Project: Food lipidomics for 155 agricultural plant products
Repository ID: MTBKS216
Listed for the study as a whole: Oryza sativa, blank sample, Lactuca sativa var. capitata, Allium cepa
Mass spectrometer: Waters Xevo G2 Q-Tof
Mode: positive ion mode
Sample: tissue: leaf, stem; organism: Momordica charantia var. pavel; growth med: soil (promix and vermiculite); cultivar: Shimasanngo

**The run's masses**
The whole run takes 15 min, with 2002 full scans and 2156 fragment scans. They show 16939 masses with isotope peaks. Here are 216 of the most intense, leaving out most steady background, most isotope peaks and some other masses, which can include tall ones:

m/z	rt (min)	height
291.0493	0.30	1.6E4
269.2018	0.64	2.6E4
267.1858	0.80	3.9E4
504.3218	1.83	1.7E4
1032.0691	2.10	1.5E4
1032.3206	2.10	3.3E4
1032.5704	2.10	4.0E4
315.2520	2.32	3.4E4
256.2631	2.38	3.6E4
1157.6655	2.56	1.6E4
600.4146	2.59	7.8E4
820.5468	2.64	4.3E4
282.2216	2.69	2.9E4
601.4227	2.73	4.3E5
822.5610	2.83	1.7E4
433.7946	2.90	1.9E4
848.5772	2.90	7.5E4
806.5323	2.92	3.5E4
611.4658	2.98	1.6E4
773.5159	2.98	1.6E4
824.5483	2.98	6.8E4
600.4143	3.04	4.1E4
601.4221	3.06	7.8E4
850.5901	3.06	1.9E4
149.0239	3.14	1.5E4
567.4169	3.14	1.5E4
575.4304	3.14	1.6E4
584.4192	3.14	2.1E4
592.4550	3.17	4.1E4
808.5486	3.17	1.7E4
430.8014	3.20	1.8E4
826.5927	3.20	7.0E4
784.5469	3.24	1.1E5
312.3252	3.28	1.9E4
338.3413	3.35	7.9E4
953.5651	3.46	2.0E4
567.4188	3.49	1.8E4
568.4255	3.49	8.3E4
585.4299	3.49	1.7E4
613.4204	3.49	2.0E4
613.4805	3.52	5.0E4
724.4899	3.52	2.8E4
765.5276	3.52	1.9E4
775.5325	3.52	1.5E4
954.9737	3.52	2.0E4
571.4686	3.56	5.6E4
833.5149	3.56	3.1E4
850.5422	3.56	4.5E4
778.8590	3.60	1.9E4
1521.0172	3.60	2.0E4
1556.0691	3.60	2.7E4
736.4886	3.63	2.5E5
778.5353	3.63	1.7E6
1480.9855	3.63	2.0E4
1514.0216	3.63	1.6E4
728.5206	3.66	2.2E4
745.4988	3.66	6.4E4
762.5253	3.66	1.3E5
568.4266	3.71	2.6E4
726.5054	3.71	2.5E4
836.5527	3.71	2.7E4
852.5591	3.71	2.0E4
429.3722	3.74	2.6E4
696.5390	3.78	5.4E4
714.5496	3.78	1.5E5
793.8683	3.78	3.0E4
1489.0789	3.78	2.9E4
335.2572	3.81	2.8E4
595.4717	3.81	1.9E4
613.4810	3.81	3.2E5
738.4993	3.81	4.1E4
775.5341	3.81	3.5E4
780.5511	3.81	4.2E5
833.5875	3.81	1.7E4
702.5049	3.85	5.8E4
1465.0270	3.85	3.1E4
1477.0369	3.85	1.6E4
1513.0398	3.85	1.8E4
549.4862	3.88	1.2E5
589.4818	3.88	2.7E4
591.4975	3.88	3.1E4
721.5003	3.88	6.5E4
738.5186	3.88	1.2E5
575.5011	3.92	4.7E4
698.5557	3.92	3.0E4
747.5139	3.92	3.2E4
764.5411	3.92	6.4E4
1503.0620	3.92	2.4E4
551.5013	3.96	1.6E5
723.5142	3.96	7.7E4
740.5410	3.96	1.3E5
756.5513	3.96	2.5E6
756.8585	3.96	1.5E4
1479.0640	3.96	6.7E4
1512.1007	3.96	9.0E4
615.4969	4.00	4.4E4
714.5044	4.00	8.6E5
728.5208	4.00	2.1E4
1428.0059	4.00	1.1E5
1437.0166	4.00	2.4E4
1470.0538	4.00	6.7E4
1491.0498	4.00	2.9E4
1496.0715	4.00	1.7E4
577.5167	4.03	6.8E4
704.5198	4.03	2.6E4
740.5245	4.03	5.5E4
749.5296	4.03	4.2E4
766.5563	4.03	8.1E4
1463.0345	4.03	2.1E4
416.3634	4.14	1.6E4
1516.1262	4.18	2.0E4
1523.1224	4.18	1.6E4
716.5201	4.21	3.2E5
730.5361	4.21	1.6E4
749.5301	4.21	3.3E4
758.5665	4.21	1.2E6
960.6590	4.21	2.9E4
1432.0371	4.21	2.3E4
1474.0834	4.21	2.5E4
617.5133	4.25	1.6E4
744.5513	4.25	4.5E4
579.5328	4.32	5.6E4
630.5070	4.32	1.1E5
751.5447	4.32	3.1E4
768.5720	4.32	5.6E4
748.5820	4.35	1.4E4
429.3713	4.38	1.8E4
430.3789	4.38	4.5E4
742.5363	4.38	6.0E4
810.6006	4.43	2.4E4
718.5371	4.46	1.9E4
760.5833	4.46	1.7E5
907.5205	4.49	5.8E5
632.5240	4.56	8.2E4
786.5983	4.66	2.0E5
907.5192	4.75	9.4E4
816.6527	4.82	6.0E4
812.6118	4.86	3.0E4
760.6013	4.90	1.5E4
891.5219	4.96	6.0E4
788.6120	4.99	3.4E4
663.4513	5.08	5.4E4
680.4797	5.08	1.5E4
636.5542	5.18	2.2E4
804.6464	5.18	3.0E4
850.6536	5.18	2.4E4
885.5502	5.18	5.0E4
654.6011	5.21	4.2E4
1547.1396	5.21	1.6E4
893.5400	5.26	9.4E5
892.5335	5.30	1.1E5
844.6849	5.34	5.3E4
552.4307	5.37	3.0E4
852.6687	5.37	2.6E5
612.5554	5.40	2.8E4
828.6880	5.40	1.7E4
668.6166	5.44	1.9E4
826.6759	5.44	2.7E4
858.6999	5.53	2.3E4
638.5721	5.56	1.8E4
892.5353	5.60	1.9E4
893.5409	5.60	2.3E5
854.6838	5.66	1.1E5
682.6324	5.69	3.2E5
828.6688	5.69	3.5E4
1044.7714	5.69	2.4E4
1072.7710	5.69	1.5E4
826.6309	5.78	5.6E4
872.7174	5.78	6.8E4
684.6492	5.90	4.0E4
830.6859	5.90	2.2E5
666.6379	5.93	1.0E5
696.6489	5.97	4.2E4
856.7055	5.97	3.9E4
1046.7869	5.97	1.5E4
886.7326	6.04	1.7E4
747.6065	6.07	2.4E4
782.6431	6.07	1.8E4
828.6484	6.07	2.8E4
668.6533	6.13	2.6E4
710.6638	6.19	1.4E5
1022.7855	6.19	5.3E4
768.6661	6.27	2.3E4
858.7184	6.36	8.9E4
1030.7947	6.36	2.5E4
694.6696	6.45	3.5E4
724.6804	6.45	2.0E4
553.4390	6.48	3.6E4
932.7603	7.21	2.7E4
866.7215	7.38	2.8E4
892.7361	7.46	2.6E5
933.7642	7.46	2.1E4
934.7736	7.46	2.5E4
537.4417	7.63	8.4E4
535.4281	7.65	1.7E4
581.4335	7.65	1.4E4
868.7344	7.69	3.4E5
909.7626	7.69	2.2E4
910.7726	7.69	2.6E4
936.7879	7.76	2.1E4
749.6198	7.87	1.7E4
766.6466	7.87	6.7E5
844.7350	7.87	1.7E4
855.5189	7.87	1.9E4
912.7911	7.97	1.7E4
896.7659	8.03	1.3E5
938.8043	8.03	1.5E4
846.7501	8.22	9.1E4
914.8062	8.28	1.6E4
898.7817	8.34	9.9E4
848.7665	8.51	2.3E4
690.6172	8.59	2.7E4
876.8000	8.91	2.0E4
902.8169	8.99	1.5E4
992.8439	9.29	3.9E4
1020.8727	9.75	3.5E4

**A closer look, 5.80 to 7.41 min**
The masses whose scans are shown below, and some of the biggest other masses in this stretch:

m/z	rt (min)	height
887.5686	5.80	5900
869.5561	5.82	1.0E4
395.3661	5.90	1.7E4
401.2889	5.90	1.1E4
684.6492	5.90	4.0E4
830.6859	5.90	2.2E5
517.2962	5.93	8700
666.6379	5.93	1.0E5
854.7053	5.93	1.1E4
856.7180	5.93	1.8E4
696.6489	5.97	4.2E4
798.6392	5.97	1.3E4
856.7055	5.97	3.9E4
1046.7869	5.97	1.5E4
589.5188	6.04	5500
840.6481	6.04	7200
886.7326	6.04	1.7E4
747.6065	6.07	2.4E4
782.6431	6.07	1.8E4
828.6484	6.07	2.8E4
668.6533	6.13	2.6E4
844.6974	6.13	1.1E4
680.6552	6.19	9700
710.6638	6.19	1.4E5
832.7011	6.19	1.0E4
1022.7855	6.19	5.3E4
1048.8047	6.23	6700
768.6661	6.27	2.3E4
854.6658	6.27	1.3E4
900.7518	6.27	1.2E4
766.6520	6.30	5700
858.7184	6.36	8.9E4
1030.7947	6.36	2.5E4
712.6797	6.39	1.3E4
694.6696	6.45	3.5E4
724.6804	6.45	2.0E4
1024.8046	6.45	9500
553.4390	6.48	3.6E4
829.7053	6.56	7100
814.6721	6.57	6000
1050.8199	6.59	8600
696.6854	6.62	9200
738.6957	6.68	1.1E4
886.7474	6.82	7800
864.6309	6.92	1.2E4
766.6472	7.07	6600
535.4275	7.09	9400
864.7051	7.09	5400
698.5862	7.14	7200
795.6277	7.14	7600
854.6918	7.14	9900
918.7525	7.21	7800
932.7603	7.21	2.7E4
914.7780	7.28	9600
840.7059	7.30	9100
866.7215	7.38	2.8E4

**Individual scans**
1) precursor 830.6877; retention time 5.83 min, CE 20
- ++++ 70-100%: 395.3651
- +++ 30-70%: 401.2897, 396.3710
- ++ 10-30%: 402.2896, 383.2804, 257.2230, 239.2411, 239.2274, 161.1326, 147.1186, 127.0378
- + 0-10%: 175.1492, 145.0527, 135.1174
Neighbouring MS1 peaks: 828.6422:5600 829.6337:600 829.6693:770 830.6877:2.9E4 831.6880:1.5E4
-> Tentatively 16:0-Glc-Stigmasterol, CCCCCCCCCCCCCCCC(=O)OCC1OC(OC2CCC3(C)C(=CCC4C3CCC3(C)C(C(C)C=CC(CC)C(C)C)CCC43)C2)C(O)C(O)C1O or a related isomer (C51H88O7, [M+NH4]+).
Assigned peaks:
  135.1174 C10H15+
  161.1326 C12H17+
  175.1492 C13H19+
  383.2804 C22H39O5+
  395.3651 C29H47+
  401.2897 C22H41O6+
  402.2896 C29H38O+•

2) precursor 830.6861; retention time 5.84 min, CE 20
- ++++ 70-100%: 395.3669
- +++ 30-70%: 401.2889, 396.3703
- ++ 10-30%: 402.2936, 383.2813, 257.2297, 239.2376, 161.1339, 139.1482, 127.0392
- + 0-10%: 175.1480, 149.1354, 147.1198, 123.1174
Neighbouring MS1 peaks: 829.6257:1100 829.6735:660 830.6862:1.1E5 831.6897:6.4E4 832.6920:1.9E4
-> Tentatively 16:0-Glc-Stigmasterol, CCCCCCCCCCCCCCCC(=O)OCC1OC(OC2CCC3(C)C(=CCC4C3CCC3(C)C(C(C)C=CC(CC)C(C)C)CCC43)C2)C(O)C(O)C1O or a related isomer (C51H88O7, [M+NH4]+). Class: Steroids and steroid derivatives.
Assigned peaks:
  123.1174 C9H15+
  127.0392 C6H7O3+
  139.1482 C10H19+
  175.1480 C13H19+
  239.2376 C16H31O+
  395.3669 C29H47+
  401.2889 C22H41O6+

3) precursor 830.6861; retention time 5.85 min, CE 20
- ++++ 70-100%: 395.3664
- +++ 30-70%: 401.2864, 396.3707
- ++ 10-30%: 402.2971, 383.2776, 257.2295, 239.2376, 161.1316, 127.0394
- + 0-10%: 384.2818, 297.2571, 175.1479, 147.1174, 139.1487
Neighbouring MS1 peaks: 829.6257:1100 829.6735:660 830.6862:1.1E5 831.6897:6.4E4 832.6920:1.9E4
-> Tentatively 16:0-Glc-Stigmasterol, CCCCCCCCCCCCCCCC(=O)OCC1OC(OC2CCC3(C)C(=CCC4C3CCC3(C)C(C(C)C=CC(CC)C(C)C)CCC43)C2)C(O)C(O)C1O or a related isomer (C51H88O7, [M+NH4]+).
Assigned peaks:
  127.0394 C6H7O3+
  139.1487 C10H19+
  147.1174 C11H15+
  161.1316 C12H17+
  175.1479 C13H19+
  239.2376 C16H31O+
  297.2571 C22H33+
  383.2776 C22H39O5+
  395.3664 C29H47+

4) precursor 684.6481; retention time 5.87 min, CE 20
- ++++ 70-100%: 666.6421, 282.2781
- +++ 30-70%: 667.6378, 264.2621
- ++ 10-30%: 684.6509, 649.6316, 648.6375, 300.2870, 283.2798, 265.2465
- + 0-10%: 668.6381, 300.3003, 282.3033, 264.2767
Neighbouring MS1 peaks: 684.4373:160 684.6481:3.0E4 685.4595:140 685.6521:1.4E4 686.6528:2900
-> C42H86NO5+; most likely C42H85NO5 as [M+H]+. No structure assigned. This scan alone may not settle the call.
Assigned peaks:
  282.2781 C18H36NO+
  666.6421 C42H84NO4+
  684.6509 precursor

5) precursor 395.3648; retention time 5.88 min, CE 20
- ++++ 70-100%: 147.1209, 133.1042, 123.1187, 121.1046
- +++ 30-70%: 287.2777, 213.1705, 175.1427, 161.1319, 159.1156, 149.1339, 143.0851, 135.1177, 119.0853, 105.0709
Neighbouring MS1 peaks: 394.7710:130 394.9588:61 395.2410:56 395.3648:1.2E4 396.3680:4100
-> Appears at about the same time as scan 1, whose fragments include this mass, so it may be a piece broken off in the ion source. Without that clue: Ion formula C29H47+; adduct and structure open. May be an in-source fragment. Some main peaks are unassigned, so the spectrum may be mixed.

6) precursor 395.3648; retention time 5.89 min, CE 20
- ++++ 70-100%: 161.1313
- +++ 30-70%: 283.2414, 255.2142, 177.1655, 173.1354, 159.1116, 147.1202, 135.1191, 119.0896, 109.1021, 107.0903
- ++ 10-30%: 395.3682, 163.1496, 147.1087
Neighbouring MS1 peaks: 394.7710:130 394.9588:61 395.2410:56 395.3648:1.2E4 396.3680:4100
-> Comes out with scan 1, which has this ion among its fragments, so it may be a piece broken off in the ion source. Going by this scan only: Ion formula C29H47+; adduct and structure open. May be an in-source fragment. Some main peaks are unassigned, so the spectrum may be mixed.

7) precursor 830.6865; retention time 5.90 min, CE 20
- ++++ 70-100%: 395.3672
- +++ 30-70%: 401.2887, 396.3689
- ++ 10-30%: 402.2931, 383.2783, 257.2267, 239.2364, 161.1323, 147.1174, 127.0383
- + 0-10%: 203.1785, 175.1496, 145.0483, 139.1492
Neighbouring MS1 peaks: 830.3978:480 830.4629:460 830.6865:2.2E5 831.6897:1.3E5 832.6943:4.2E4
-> Tentatively 16:0-Glc-Stigmasterol, CCCCCCCCCCCCCCCC(=O)OCC1OC(OC2CCC3(C)C(=CCC4C3CCC3(C)C(C(C)C=CC(CC)C(C)C)CCC43)C2)C(O)C(O)C1O or a related isomer (C51H88O7, [M+NH4]+).
Assigned peaks:
  127.0383 C6H7O3+
  147.1174 C11H15+
  161.1323 C12H17+
  203.1785 C15H23+
  239.2364 C16H31O+
  257.2267 C19H29+
  383.2783 C22H39O5+
  395.3672 C29H47+
  401.2887 C22H41O6+

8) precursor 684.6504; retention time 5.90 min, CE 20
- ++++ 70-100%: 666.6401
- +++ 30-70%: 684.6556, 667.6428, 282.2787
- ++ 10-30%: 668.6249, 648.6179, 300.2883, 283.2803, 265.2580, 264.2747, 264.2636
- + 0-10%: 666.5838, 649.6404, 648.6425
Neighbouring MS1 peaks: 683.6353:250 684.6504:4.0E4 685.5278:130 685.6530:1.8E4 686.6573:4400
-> Tentatively the lipid Cer 42:0;O4 (C42H85NO5, [M+H]+). This scan alone may not settle the call.
Assigned peaks:
  282.2787 C18H36NO+
  300.2883 C18H38NO2+
  666.6401 C42H84NO4+
  684.6556 precursor

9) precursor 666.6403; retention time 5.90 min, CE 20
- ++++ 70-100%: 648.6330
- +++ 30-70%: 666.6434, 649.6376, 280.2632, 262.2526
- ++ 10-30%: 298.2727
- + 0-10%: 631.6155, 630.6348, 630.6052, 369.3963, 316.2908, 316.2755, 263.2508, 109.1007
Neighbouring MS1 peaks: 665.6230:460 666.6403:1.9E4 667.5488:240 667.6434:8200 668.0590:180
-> Comes out with scan 8, and the two masses fit one molecule, C42H85NO5, as [M+H]+ there and [M+H-H2O]+ here. So this ion is probably C42H84NO4+.
Assigned peaks:
  109.1007 C8H13+
  262.2526 C18H32N+
  280.2632 C18H34NO+
  298.2727 C18H36NO2+
  666.6434 precursor

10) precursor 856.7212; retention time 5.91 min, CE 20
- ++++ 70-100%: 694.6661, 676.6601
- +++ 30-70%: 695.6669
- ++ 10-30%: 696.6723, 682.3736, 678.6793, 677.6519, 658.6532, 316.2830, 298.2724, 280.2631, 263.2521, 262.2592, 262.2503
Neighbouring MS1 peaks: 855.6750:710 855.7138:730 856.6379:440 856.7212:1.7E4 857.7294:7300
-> C50H98NO9+; most likely C50H97NO9 as [M+H]+. No structure assigned. Class: Sphingolipids.
Assigned peaks:
  280.2631 C18H34NO+
  298.2724 C18H36NO2+
  316.2830 C18H38NO3+
  658.6532 C44H84NO2+
  676.6601 C44H86NO3+
  678.6793 C44H88NO3+
  694.6661 C48H86O2+•
  695.6669 C48H87O2+

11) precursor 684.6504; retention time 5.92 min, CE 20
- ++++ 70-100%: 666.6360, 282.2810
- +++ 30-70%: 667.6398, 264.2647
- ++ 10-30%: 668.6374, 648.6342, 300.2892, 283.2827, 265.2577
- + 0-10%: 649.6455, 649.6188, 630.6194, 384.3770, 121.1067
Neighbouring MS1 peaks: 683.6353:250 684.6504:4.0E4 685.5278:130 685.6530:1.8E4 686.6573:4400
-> Ion formula C42H86NO5+; adduct and structure open. This scan alone may not settle the call.

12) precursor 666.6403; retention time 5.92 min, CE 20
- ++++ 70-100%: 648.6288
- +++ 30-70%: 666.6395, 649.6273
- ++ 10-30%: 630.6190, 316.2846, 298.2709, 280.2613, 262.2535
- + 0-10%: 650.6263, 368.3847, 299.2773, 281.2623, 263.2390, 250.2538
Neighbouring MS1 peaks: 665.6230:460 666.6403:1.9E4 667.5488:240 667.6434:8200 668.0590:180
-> Elutes with scan 8, and together they fit one molecule, C42H85NO5, as [M+H]+ there and [M+H-H2O]+ here. So this ion is probably C42H84NO4+.
Assigned peaks:
  262.2535 C18H32N+
  316.2846 C18H38NO3+
  630.6190 C42H80NO2+
  648.6288 C42H82NO3+
  666.6395 precursor

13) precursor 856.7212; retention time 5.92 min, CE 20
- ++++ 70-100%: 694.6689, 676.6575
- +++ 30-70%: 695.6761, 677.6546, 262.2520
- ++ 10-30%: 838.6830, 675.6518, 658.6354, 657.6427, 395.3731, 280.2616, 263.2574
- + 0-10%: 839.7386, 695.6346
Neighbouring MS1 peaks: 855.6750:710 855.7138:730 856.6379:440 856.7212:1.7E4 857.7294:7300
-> C50H98NO9+; most likely C50H97NO9 as [M+H]+. No structure assigned.
Assigned peaks:
  262.2520 C18H32N+
  658.6354 C40H84NO5+
  676.6575 C44H86NO3+
  694.6689 C44H88NO4+
  695.6346 C47H83O3+

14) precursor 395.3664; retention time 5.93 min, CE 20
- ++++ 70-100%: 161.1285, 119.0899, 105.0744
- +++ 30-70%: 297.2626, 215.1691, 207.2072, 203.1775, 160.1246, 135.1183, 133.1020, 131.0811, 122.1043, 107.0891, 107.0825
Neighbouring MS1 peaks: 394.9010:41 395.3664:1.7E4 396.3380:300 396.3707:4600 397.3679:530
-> Comes out with scan 1, which has this ion among its fragments, so it may be a piece broken off in the ion source. Going by this scan only: Small ions: 161.1285 C7H17N2O2+, 133.1020 C10H13+, 131.0811 C5H11N2O2+. No confident formula. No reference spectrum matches.

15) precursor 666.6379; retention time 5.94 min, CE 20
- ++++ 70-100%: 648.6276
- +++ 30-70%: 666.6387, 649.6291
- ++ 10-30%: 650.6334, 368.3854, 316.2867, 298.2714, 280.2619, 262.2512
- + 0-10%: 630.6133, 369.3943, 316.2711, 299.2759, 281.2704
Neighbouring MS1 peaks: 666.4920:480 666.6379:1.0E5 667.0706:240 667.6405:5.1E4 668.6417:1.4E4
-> Elutes with scan 8, and together they fit one molecule, C42H85NO5, as [M+H]+ there and [M+H-H2O]+ here. That would make the ion C42H84NO4+.

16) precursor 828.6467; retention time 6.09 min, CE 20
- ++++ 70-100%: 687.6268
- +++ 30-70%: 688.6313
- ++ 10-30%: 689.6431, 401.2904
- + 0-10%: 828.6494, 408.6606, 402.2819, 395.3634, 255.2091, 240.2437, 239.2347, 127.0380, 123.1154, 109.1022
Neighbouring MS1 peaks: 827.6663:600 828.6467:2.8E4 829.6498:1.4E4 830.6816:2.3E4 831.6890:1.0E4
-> Fragments are those of a phosphatidylethanolamine. Mass fits PE 42:2, C47H90NO8P, as [M+H]+. Only the total of carbons and double bonds is known.
Assigned peaks:
  687.6268 C45H83O4+
  689.6431 C45H85O4+
  828.6494 precursor

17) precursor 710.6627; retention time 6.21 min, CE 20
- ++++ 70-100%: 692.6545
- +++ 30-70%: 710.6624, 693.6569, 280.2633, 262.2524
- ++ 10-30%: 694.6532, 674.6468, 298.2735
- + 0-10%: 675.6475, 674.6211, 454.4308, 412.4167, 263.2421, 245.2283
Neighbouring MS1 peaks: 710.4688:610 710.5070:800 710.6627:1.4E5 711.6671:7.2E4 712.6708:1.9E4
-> C44H88NO5+; most likely C44H87NO5 as [M+H]+. No structure assigned.
Assigned peaks:
  262.2524 C18H32N+
  280.2633 C18H34NO+
  298.2735 C18H36NO2+
  412.4167 C26H54NO2+
  674.6468 C44H84NO3+
  692.6545 C44H86NO4+
  710.6624 precursor

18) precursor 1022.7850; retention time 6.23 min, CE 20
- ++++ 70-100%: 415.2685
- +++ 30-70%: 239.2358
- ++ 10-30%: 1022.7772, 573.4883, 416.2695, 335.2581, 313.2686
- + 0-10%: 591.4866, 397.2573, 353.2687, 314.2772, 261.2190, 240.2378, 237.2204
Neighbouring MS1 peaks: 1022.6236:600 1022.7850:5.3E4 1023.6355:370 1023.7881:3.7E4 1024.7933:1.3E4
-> Tentatively CCC=CCC=CCC=CCCCCCCCC(=O)OCC(COC1OC(C(=O)O)C(O)C(O)C1OC(=O)CCCCCCCCCCCCCCC)OC(=O)CCCCCCCCCCCCCCC or a related isomer (C59H104O12, [M+NH4]+).
Assigned peaks:
  237.2204 C16H29O+
  239.2358 C16H31O+
  335.2581 C21H35O3+
  353.2687 C21H37O4+
  397.2573 C22H37O6+
  415.2685 C22H39O7+
  573.4883 C37H65O4+
  1022.7772 precursor

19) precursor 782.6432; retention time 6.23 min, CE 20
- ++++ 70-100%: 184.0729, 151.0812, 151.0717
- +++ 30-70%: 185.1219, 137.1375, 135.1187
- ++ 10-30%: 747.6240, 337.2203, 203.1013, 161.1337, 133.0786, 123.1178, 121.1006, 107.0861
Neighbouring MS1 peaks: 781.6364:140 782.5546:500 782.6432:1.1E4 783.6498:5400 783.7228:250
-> Small ions: 107.0861 C8H11+. No confident formula. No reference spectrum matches.

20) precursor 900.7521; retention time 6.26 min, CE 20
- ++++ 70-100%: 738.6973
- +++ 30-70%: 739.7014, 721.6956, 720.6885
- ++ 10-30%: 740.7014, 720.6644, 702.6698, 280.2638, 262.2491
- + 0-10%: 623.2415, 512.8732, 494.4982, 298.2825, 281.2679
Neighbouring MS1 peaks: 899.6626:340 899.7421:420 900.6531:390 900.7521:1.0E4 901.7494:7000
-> C52H102NO10+; most likely C52H101NO10 as [M+H]+. No structure assigned. This scan alone may not settle the call.
Assigned peaks:
  280.2638 C18H34NO+
  702.6698 C50H86O+•
  720.6644 C49H86NO2+
  720.6885 C46H90NO4+
  738.6973 C46H92NO5+
  740.7014 C50H92O3+•

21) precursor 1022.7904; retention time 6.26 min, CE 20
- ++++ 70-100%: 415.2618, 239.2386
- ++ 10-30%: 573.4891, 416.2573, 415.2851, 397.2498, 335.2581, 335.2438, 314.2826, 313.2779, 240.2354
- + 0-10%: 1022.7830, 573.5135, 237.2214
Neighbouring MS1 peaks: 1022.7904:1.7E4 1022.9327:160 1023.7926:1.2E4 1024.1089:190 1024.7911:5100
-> Ion formula C59H108NO12+; adduct and structure open.
Assigned peaks:
  237.2214 C16H29O+
  313.2779 C22H35N+•
  335.2438 C17H35O6+
  335.2581 C21H35O3+
  415.2618 C29H35O2+
  415.2851 C26H39O4+
  416.2573 C28H34NO2+
  573.4891 C37H65O4+
  1022.7830 precursor

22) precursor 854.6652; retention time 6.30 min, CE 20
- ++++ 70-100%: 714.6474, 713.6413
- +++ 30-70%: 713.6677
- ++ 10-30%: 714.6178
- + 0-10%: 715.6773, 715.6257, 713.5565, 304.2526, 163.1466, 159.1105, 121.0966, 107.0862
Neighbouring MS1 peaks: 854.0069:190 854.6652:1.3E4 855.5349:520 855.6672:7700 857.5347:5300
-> [M+H]+ of PE 44:3, C49H92NO8P (rule-based lipid annotation).
Assigned peaks:
  713.6413 C47H85O4+
  714.6178 C42H85NO5P+
  715.6257 C46H83O5+

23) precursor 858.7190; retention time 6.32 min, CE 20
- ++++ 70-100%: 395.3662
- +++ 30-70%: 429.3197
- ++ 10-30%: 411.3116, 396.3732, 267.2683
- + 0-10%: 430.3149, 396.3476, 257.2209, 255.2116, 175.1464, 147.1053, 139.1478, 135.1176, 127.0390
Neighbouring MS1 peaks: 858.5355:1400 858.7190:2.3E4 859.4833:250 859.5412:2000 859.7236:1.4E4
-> [M+NH4]+ of C53H92O7; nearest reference CCCCCCCCCCCCCCCCCC(=O)OCC1OC(OC2CCC3(C)C(=CCC4C3CCC3(C)C(C(C)C=CC(CC)C(C)C)CCC43)C2)C(O)C(O)C1O, or a close isomer. Chain isomers are possible.
Assigned peaks:
  127.0390 C6H7O3+
  135.1176 C10H15+
  139.1478 C10H19+
  267.2683 C18H35O+
  395.3662 C29H47+
  396.3732 C29H48+•
  411.3116 C24H43O5+
  429.3197 C24H45O6+
  430.3149 C23H44NO6+

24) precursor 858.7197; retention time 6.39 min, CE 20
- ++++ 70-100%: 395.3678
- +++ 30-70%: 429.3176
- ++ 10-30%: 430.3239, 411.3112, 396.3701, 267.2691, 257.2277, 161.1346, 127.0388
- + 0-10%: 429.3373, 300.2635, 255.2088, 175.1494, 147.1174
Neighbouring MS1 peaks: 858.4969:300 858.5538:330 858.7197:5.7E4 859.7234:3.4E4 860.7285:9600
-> C53H92O7, [M+NH4]+: CCCCCCCCCCCCCCCCCC(=O)OCC1OC(OC2CCC3(C)C(=CCC4C3CCC3(C)C(C(C)C=CC(CC)C(C)C)CCC43)C2)C(O)C(O)C1O or an isomer (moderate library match). Branching and double-bond position are not determined by this spectrum.
Assigned peaks:
  127.0388 C6H7O3+
  147.1174 C11H15+
  257.2277 C19H29+
  267.2691 C18H35O+
  395.3678 C29H47+
  411.3112 C24H43O5+
  429.3176 C31H41O+

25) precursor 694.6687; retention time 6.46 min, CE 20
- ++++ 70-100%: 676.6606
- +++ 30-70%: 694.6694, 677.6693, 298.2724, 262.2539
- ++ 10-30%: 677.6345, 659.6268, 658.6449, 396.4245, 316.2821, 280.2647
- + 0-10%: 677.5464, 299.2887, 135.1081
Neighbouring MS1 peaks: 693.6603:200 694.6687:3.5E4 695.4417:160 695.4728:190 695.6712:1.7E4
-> C44H88NO4+; most likely C44H87NO4 as [M+H]+. No structure assigned.
Assigned peaks:
  262.2539 C18H32N+
  280.2647 C18H34NO+
  298.2724 C18H36NO2+
  676.6606 C44H86NO3+
  694.6694 precursor

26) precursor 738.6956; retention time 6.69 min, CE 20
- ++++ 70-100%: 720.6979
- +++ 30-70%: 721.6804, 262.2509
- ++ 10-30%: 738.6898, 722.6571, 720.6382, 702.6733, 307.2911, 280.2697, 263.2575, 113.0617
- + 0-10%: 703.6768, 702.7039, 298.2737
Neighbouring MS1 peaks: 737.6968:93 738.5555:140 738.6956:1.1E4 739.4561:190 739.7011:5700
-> Tentative composition C46H92NO5+. Some main peaks are unassigned, so the spectrum may be mixed.

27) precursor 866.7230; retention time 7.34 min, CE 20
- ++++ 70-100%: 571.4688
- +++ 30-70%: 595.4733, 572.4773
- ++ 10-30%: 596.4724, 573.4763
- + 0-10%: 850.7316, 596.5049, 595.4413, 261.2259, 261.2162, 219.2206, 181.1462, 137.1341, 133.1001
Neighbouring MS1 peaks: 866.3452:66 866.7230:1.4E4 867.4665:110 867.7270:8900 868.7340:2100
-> Level 3: TG 52:7 | C55H92O6 | [M+NH4]+. Sum composition; the individual chains are not resolved.
Assigned peaks:
  572.4773 C37H64O4+•
  573.4763 C36H63NO4+•
  595.4733 C39H63O4+
  596.5049 C39H66NO3+

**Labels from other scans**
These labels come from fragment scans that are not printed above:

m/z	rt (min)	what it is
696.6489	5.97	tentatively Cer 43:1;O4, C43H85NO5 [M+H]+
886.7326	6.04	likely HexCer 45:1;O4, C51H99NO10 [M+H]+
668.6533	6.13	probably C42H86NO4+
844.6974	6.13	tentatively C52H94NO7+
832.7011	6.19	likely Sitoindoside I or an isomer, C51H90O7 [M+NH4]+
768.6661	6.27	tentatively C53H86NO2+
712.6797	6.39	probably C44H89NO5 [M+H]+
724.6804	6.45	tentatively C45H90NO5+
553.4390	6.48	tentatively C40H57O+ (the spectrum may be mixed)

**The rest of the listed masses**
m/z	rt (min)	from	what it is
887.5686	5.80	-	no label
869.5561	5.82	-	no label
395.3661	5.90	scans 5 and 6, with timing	C29H47+, probably an in-source fragment of the molecule that gives 830.6859 (tentatively 16:0-Glc-Stigmasterol or an isomer)
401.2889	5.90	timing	probably an in-source fragment of the molecule that gives 830.6859 (tentatively 16:0-Glc-Stigmasterol or an isomer)
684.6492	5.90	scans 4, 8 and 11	tentatively Cer 42:0;O4, C42H85NO5 [M+H]+
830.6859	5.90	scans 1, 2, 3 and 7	tentatively 16:0-Glc-Stigmasterol or an isomer, C51H88O7 [M+NH4]+
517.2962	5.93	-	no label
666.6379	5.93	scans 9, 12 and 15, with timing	probably [M+H-H2O]+ of the molecule that gives 684.6492 (tentatively Cer 42:0;O4)
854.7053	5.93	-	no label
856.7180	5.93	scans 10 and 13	probably C50H97NO9 [M+H]+
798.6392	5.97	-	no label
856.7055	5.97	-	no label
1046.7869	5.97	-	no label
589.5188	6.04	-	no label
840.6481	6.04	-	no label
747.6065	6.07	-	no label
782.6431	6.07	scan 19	no label
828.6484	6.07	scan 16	PE 42:2, C47H90NO8P [M+H]+
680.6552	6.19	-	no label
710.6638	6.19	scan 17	probably C44H87NO5 [M+H]+
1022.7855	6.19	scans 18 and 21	tentatively CCC=CCC=CCC=CCCCCCCCC(=O)OCC(COC1OC(C(=O)O)C(O)C(O)C1OC(=O)CCCCCCCCCCCCCCC)OC(=O)CCCCCCCCCCCCCCC or an isomer, C59H104O12 [M+NH4]+
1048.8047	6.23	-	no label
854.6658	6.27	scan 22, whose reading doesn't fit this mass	no label
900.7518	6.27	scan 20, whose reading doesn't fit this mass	no label
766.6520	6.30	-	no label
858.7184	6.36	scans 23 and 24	tentatively CCCCCCCCCCCCCCCCCC(=O)OCC1OC(OC2CCC3(C)C(=CCC4C3CCC3(C)C(C(C)C=CC(CC)C(C)C)CCC43)C2)C(O)C(O)C1O or an isomer, C53H92O7 [M+NH4]+
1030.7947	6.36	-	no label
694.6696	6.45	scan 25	probably C44H87NO4 [M+H]+
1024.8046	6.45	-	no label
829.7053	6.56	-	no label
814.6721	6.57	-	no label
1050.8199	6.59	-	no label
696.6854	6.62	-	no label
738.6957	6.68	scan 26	tentatively C46H92NO5+ (the spectrum may be mixed)
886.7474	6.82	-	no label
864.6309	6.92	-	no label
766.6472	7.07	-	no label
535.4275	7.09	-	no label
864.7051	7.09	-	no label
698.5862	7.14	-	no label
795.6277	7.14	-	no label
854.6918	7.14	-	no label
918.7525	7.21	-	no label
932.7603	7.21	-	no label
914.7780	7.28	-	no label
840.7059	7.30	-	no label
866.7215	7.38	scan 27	TG 52:7, C55H92O6 [M+NH4]+

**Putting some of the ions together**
- At 5.90 min, 3 masses probably come from one molecule, tentatively 16:0-Glc-Stigmasterol or an isomer (C51H88O7): 830.6859 [M+NH4]+, 395.3661 fragment and 401.2889 fragment.
- At 5.90 min, 2 masses probably come from one molecule, tentatively Cer 42:0;O4 (C42H85NO5): 684.6492 [M+H]+ and 666.6379 [M+H-H2O]+.